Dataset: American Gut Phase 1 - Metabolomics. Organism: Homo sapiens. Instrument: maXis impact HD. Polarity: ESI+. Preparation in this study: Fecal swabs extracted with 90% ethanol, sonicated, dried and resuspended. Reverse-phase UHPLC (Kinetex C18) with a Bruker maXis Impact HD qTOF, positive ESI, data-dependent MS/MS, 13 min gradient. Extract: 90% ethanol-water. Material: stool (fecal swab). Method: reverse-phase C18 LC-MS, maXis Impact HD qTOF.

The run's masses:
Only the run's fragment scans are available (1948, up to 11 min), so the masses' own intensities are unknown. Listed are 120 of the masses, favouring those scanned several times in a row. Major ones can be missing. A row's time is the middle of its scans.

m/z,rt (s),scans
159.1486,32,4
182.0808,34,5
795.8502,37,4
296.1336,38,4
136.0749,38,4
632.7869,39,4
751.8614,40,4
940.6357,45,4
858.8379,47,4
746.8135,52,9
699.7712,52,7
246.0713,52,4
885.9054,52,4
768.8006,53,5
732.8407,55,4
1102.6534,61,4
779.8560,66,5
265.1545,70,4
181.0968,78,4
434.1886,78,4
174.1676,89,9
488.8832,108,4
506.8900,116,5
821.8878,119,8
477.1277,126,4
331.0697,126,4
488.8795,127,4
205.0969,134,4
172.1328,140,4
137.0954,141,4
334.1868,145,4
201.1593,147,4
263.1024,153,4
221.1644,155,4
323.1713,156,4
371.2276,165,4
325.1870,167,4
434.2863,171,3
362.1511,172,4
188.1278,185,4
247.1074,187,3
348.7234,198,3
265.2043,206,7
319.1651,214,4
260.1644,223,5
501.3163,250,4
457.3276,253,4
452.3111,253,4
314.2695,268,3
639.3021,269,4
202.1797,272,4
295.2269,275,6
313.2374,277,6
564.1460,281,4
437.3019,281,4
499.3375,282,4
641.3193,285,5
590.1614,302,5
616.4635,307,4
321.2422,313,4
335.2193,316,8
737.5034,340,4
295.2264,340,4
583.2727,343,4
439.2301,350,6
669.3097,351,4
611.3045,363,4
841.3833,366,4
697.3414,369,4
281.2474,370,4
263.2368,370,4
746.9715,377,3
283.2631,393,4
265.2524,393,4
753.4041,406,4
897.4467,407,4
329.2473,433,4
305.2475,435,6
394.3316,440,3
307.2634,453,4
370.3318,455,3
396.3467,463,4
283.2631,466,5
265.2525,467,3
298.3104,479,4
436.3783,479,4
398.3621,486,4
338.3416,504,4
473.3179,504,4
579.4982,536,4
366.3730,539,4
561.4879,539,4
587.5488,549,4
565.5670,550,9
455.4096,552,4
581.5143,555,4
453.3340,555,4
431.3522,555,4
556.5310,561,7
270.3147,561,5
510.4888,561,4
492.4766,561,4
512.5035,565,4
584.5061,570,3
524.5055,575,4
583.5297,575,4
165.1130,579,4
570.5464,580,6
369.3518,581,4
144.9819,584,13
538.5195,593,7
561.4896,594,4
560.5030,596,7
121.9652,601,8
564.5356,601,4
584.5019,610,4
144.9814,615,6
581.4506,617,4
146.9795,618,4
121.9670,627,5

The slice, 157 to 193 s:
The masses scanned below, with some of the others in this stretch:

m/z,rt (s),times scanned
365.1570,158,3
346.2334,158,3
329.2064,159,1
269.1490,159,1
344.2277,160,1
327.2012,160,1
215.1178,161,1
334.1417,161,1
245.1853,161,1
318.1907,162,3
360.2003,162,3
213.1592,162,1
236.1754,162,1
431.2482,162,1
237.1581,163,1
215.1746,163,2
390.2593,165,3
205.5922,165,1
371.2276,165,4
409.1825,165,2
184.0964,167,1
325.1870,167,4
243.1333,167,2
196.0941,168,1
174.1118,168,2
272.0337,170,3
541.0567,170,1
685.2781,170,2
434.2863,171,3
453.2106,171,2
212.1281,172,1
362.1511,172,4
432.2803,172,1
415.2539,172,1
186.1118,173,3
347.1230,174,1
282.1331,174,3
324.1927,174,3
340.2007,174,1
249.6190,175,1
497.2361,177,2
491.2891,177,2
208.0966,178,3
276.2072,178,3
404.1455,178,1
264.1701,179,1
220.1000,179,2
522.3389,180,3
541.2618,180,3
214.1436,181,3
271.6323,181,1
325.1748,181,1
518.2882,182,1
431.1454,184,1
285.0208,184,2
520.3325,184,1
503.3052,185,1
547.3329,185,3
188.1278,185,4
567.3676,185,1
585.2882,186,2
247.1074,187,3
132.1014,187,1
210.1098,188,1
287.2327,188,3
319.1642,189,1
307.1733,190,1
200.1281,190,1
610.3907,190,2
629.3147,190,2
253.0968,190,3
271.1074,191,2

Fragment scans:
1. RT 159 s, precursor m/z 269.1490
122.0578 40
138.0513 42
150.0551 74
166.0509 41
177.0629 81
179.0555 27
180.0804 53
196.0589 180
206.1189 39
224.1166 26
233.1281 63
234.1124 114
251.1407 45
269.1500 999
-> Peaks explained: 234.1124 C13H16NO3+, 233.1281 C13H17N2O2+, 196.0589 C9H10NO4+, 150.0551 C8H8NO2+. Best ion formula, uncertain: C13H21N2O4+.

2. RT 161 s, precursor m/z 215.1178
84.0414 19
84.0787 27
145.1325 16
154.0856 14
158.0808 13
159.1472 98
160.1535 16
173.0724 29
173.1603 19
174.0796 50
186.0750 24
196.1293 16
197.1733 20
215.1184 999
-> Unassigned.

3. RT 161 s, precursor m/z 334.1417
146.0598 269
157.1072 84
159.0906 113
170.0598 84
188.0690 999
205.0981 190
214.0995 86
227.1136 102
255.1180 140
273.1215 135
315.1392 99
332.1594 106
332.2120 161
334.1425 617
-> Precursor loses C5H7NO3 to 205.0981. Fragments with one fitting formula: 159.0906 C10H11N2+.

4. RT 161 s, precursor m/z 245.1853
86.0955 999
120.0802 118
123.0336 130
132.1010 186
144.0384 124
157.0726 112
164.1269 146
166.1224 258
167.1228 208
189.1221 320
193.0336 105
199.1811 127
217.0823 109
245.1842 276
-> Fragments: 189.1221 C8H17N2O3+, 166.1224 C10H16NO+, 132.1010 C6H14NO2+, 86.0955 C5H12N+. Likely formula C12H24N2O3 ([M+H]+, ion C12H25N2O3+). Likely class: Carboxylic acids and derivatives.
Chance of each structure for C12H24N2O3 [M+H]+: Leucylleucine, CC(C)CC(N)C(=O)NC(CC(C)C)C(=O)O, p=0.11; H-Leu-Ile-OH, CCC(C)C(NC(=O)C(N)CC(C)C)C(=O)O, p=0.07; other, p=0.82

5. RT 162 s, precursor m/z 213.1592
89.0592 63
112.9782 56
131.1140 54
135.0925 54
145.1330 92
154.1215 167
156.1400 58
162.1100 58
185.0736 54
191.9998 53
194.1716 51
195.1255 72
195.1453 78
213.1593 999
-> Fragments: 154.1215 C9H16NO+, 145.1330 C7H17N2O+. Likely formula C11H20N2O2 ([M+H]+, ion C11H21N2O2+).

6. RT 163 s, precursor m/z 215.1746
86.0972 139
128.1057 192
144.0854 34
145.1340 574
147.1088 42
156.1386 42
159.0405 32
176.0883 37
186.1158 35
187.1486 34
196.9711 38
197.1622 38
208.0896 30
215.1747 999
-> Peaks explained: 156.1386 C9H18NO+, 128.1057 C7H14NO+. Likely formula C11H22N2O2 ([M+H]+, ion C11H23N2O2+).

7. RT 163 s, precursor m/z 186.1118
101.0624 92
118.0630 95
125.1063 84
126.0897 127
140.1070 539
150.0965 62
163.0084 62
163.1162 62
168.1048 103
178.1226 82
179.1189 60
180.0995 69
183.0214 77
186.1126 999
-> Likely formula C9H15NO3 ([M+H]+, ion C9H16NO3+).

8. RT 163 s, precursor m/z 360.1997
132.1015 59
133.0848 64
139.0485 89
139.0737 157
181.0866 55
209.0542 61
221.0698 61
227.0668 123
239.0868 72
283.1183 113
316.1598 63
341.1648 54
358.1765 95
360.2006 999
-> Fragments with one fitting formula: 132.1015 C6H14NO2+.

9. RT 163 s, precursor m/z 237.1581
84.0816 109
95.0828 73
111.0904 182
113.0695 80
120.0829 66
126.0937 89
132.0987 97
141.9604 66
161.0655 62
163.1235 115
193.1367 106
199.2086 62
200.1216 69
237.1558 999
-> Elutes with scan 6, and together they fit one molecule, C11H22N2O2, as [M+H]+ there and [M+Na]+ here. That would make the ion C11H22N2NaO2+.

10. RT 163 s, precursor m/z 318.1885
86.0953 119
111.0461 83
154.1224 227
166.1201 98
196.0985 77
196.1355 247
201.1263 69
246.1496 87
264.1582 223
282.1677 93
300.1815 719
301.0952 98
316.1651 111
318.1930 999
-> Precursor loses 2 H2O to 282.1677. Fragments with one fitting formula: 154.1224 C9H16NO+, 86.0953 C5H12N+.

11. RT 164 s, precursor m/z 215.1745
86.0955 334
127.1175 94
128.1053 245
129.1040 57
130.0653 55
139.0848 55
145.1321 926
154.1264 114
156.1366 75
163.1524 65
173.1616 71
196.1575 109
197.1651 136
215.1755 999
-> Assigned ions: 197.1651 C11H21N2O+, 145.1321 C7H17N2O+, 86.0955 C5H12N+. Likely formula C11H22N2O2 ([M+H]+, ion C11H23N2O2+).

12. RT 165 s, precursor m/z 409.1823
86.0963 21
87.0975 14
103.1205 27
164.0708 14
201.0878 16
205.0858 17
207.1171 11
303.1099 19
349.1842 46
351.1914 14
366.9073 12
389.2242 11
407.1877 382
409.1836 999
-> Composition C16H34KO9+; not identified further. This ion alone may not settle the call.

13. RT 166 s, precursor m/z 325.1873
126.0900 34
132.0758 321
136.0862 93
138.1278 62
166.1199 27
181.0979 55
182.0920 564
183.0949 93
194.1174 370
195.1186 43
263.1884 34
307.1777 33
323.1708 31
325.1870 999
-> Formula candidates: C15H25N4O4+, score 0.11. Fragments with one fitting formula: 138.1278 C9H16N+, 136.0862 C7H10N3+.

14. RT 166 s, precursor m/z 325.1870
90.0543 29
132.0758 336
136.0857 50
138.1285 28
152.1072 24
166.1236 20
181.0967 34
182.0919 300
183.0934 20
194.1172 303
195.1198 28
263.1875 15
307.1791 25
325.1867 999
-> Formula candidates: C15H25N4O4+, score 0.61. The first would be C15H24N4O4 as [M+H]+. Under C15H25N4O4+: assigned ions: 194.1172 C11H16NO2+, 132.0758 C4H10N3O2+.

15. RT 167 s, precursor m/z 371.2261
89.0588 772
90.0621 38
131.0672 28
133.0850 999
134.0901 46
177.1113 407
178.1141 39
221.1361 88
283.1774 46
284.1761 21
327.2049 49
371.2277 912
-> Fragment formulas: 221.1361 C10H21O5+, 177.1113 C8H17O4+, 133.0850 C6H13O3+, 89.0588 C4H9O2+. [M+H]+ of C16H34O9: Octaethylene glycol, OCCOCCOCCOCCOCCOCCOCCOCCO. Likely class: Organooxygen compounds.
Chance of each structure for C16H34O9 [M+H]+: Octaethylene glycol, OCCOCCOCCOCCOCCOCCOCCOCCO, p=0.91; other, p=0.09

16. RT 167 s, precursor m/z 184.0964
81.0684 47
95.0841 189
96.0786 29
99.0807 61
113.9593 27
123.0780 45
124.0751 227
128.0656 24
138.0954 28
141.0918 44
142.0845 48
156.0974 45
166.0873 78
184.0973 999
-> Composition C9H14NO3+; not identified further.

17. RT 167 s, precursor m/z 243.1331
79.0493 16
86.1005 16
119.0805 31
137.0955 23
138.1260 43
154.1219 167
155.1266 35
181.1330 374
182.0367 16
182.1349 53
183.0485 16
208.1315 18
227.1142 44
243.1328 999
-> Assigned ions: 181.1330 C10H17N2O+, 154.1219 C9H16NO+. Best ion formula, uncertain: C11H19N2O4+.
Chance of each structure for C11H18N2O4 [M+H]+: Matsudipeptide B, CCC(C)C1NC(=O)C2(OO)CCCN2C1=O, p=0.20; Actinozine A, CC(C)CC1NC(=O)C2(OO)CCCN2C1=O, p=0.13; O=C(O)N1CCCC1CC1CCCN1C(=O)O, p=0.03; other, p=0.64

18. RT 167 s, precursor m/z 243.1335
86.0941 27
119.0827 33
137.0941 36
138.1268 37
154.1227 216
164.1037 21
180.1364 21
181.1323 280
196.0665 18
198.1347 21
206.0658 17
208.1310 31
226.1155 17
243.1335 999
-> Assigned product ions: 181.1323 C10H17N2O+, 154.1227 C9H16NO+, 138.1268 C9H16N+. Best ion formula, uncertain: C11H19N2O4+.
Chance of each structure for C11H18N2O4 [M+H]+: CC(C)CCN(C)C(=O)C1CC(C(=O)O)=NO1, p=0.15; Actinozine A, CC(C)CC1NC(=O)C2(OO)CCCN2C1=O, p=0.09; Matsudipeptide B, CCC(C)C1NC(=O)C2(OO)CCCN2C1=O, p=0.07; other, p=0.69

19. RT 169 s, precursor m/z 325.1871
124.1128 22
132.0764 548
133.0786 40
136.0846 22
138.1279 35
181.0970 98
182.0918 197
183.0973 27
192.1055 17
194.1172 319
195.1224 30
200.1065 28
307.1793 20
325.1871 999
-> Formula candidates: C15H25N4O4+, score 0.40. Fragments with one fitting formula: 138.1279 C9H16N+.

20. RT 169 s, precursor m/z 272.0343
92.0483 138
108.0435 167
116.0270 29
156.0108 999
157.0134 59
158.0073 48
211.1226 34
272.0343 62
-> Formula candidates: C7H15NO6PS+, score 0.17. Fragments with one fitting formula: 92.0483 C6H6N+.

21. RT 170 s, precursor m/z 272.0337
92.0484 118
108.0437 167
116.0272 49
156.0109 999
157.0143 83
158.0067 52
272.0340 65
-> Formula candidates: C9H10N3O5S+, score 0.45. Fragments with one fitting formula: 92.0484 C6H6N+.

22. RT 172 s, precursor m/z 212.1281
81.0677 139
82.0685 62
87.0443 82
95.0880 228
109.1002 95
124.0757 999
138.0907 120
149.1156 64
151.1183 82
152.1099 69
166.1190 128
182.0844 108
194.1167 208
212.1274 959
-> Composition C11H18NO3+; not identified further.

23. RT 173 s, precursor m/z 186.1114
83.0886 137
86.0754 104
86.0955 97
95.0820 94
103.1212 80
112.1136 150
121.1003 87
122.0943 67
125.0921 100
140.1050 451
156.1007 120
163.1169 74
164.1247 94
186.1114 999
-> Assigned ions: 156.1007 C8H14NO2+, 86.0955 C5H12N+. Best ion formula, uncertain: C9H16NO3+.

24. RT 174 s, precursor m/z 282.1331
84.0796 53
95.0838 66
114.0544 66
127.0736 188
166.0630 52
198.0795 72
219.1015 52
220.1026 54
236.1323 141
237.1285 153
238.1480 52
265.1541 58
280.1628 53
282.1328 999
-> Best ion formula, uncertain: C14H20NO5+. This scan alone may not settle the call.

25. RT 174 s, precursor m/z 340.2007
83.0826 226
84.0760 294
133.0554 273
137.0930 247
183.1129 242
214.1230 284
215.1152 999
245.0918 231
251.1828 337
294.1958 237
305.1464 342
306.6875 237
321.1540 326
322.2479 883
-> Precursor loses CH2O2 to 294.1958.

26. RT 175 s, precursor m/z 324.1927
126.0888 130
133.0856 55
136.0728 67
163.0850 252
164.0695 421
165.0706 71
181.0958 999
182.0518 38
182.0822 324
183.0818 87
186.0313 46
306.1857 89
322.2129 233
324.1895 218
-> Best ion formula, uncertain: C16H26N3O4+. This scan alone may not settle the call.

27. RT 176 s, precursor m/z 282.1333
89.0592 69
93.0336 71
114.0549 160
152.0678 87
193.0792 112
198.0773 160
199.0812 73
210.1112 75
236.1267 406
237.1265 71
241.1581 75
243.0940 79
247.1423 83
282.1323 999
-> Assigned product ions: 236.1267 C13H18NO3+, 210.1112 C11H16NO3+, 114.0549 C5H8NO2+, 93.0336 C6H5O+. Likely formula C14H19NO5 ([M+H]+, ion C14H20NO5+).

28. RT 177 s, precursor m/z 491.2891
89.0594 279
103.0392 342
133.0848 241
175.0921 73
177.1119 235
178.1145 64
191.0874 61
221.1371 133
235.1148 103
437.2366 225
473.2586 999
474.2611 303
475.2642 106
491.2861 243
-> Best ion formula, uncertain: C28H44O5P+. This spectrum alone may not be enough to confirm it.

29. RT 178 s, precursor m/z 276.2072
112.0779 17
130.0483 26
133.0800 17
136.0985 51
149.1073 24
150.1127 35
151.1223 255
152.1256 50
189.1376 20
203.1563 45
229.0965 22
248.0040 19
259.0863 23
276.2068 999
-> Fragments with one fitting formula: 151.1223 C9H15N2+.

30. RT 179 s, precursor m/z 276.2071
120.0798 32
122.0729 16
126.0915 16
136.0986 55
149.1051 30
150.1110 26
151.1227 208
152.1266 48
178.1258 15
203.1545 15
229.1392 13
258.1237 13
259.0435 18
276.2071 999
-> Formula candidates: C16H26N3O+, score 0.22. Fragments with one fitting formula: 151.1227 C9H15N2+, 126.0915 C7H12NO+, 120.0798 C8H10N+. Commonly read as 120.0798 (phenylalanine immonium), though other structures fit.

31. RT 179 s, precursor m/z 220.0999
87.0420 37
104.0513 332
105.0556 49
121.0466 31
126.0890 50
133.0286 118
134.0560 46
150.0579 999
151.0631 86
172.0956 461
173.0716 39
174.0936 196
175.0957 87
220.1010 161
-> Best ion formula, uncertain: C9H18NO3S+. This spectrum alone may not be enough to confirm it.

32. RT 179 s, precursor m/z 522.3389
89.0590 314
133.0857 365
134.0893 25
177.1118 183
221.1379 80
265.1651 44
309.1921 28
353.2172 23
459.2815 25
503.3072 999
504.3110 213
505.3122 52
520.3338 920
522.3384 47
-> Fragments with one fitting formula: 133.0857 C6H13O3+, 89.0590 C4H9O2+. Commonly read as 133.0857 (polyethylene glycol unit), 89.0590 (polyethylene glycol unit), though other structures fit.

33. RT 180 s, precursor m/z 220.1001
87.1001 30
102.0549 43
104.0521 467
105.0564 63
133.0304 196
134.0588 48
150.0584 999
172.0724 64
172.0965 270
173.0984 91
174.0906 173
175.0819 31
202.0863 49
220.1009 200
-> Fragments: 150.0584 C5H12NO2S+, 104.0521 C4H10NS+. C9H17NO3S, [M+H]+: Met-C4:0 or an isomer (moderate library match). CCCC(=O)NC(CCSC)C(=O)O

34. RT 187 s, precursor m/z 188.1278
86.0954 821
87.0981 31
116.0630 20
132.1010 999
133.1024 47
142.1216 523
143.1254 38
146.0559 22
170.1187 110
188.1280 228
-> Fragment formulas: 132.1010 C6H14NO2+, 86.0954 C5H12N+. Likely formula C9H17NO3 ([M+H]+, ion C9H18NO3+).
Chance of each structure for C9H17NO3 [M+H]+: 4-methyl-2-(propanoylamino)pentanoic acid, CCC(=O)NC(CC(C)C)C(=O)O, p=0.21; other, p=0.79

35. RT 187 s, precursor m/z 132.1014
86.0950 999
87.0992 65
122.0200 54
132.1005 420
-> Composition C6H14NO2+; not identified further.

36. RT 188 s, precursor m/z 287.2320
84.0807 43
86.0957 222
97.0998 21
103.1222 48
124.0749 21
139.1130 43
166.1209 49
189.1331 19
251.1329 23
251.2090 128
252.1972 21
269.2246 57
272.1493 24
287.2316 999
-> Assigned ions: 103.1222 C5H15N2+, 97.0998 C7H13+, 86.0957 C5H12N+, 84.0807 C5H10N+. Likely formula C15H30N2O3 ([M+H]+, ion C15H31N2O3+).

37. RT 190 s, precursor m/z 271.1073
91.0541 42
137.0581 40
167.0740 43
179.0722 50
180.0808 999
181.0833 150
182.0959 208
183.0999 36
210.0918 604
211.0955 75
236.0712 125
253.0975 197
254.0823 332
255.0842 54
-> Assigned ions: 210.0918 C14H12NO+, 182.0959 C13H12N+, 180.0808 C13H10N+. [M+H]+ of 10,11-Dihydro-10,11-dihydroxycarbamazepine (C15H14N2O3); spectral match. NC(=O)N1c2ccccc2C(O)C(O)c2ccccc21 Isomers are not excluded.

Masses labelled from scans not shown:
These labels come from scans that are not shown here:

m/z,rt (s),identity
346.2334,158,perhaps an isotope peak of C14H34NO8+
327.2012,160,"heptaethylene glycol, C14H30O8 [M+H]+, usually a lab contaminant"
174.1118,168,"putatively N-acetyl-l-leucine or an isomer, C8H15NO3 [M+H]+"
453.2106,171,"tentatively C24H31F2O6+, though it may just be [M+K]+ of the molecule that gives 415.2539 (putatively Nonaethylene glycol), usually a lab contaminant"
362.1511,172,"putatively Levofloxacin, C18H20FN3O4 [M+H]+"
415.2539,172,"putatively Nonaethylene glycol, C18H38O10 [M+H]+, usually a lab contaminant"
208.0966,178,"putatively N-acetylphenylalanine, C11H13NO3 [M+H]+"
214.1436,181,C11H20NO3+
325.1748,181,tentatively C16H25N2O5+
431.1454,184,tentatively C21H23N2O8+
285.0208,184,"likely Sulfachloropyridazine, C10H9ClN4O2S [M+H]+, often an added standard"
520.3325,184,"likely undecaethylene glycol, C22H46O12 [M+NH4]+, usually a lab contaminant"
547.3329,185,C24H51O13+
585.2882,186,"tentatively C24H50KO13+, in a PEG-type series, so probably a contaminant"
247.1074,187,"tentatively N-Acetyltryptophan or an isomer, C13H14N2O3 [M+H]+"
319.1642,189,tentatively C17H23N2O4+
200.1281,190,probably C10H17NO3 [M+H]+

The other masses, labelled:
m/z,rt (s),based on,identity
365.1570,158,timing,"probably [M+K]+ of the molecule that gives 327.2012 (heptaethylene glycol), usually a lab contaminant"
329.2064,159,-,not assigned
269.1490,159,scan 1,tentatively C13H21N2O4+
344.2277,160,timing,"probably [M+NH4]+ of the molecule that gives 327.2012 (heptaethylene glycol), usually a lab contaminant"
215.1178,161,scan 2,not assigned
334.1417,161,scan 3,not assigned
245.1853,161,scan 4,probably C12H24N2O3 [M+H]+
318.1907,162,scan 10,not assigned
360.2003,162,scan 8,not assigned
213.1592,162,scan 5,probably C11H20N2O2 [M+H]+
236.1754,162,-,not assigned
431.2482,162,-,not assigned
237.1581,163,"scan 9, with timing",probably [M+Na]+ of the molecule that gives 215.1746 (C11H22N2O2)
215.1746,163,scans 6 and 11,probably C11H22N2O2 [M+H]+
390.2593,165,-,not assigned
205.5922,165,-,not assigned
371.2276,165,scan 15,"Octaethylene glycol, C16H34O9 [M+H]+, usually a lab contaminant"
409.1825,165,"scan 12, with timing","probably [M+K]+ of the molecule that gives 371.2276 (Octaethylene glycol), usually a lab contaminant"
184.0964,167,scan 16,probably C9H14NO3+
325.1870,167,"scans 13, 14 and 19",not assigned
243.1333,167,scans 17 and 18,tentatively C11H19N2O4+
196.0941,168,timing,probably [M+Na]+ of the molecule that gives 174.1118 (putatively N-acetyl-l-leucine or an isomer)
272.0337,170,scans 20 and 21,not assigned
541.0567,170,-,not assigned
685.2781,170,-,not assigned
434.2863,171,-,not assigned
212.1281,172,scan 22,C11H18NO3+
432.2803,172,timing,"probably [M+NH4]+ of the molecule that gives 415.2539 (putatively Nonaethylene glycol), usually a lab contaminant"
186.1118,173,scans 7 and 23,probably C9H15NO3 [M+H]+
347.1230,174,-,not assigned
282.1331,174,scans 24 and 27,probably C14H19NO5 [M+H]+
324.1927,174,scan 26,tentatively C16H26N3O4+
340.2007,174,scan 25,not assigned
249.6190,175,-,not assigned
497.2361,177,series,"probably an ethoxylated polymer, one of a series with steps of C2H4O"
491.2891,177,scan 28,tentatively C28H44O5P+
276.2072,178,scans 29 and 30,not assigned
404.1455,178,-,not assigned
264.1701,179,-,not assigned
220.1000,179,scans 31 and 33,"tentatively Met-C4:0 or an isomer, C9H17NO3S [M+H]+"
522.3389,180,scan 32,not assigned
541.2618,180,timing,"probably [M+K]+ of the molecule that gives 520.3325 (likely undecaethylene glycol), usually a lab contaminant"
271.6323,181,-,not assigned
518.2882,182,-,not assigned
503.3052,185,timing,"probably [M+H]+ of the molecule that gives 520.3325 (likely undecaethylene glycol), usually a lab contaminant"
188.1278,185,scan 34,probably C9H17NO3 [M+H]+
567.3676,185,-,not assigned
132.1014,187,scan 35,probably C6H14NO2+
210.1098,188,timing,probably [M+Na]+ of the molecule that gives 188.1278 (C9H17NO3)
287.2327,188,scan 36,probably C15H30N2O3 [M+H]+
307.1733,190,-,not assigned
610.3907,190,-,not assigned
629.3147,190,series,"probably an ethoxylated polymer, one of a series with steps of C2H4O"
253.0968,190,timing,"probably [M+H-H2O]+ of the molecule that gives 271.1074 (putatively 10,11-Dihydro-10,11-dihydroxycarbamazepine)"
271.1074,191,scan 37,"putatively 10,11-Dihydro-10,11-dihydroxycarbamazepine, C15H14N2O3 [M+H]+"

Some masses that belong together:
- At 160 s, 3 masses probably come from one molecule, heptaethylene glycol (C14H30O8), usually a lab contaminant: 327.2012 [M+H]+, 344.2277 [M+NH4]+ and 365.1570 [M+K]+.
- At 163 s, 2 masses probably come from one molecule, C11H22N2O2: 215.1746 [M+H]+ and 237.1581 [M+Na]+.
- At 165 s, 2 masses probably come from one molecule, Octaethylene glycol (C16H34O9), usually a lab contaminant: 371.2276 [M+H]+ and 409.1825 [M+K]+.
- At 168 s, 2 masses probably come from one molecule, putatively N-acetyl-l-leucine or an isomer (C8H15NO3): 174.1118 [M+H]+ and 196.0941 [M+Na]+.
- At 172 s, 2 masses probably come from one molecule, putatively Nonaethylene glycol (C18H38O10), usually a lab contaminant: 415.2539 [M+H]+ and 432.2803 [M+NH4]+.
- At 184 s, 3 masses probably come from one molecule, likely undecaethylene glycol (C22H46O12), usually a lab contaminant: 520.3325 [M+NH4]+, 503.3052 [M+H]+ and 541.2618 [M+K]+.
- At 185 s, 2 masses probably come from one molecule, C9H17NO3: 188.1278 [M+H]+ and 210.1098 [M+Na]+.
- At 191 s, 2 masses probably come from one molecule, putatively 10,11-Dihydro-10,11-dihydroxycarbamazepine (C15H14N2O3): 271.1074 [M+H]+ and 253.0968 [M+H-H2O]+.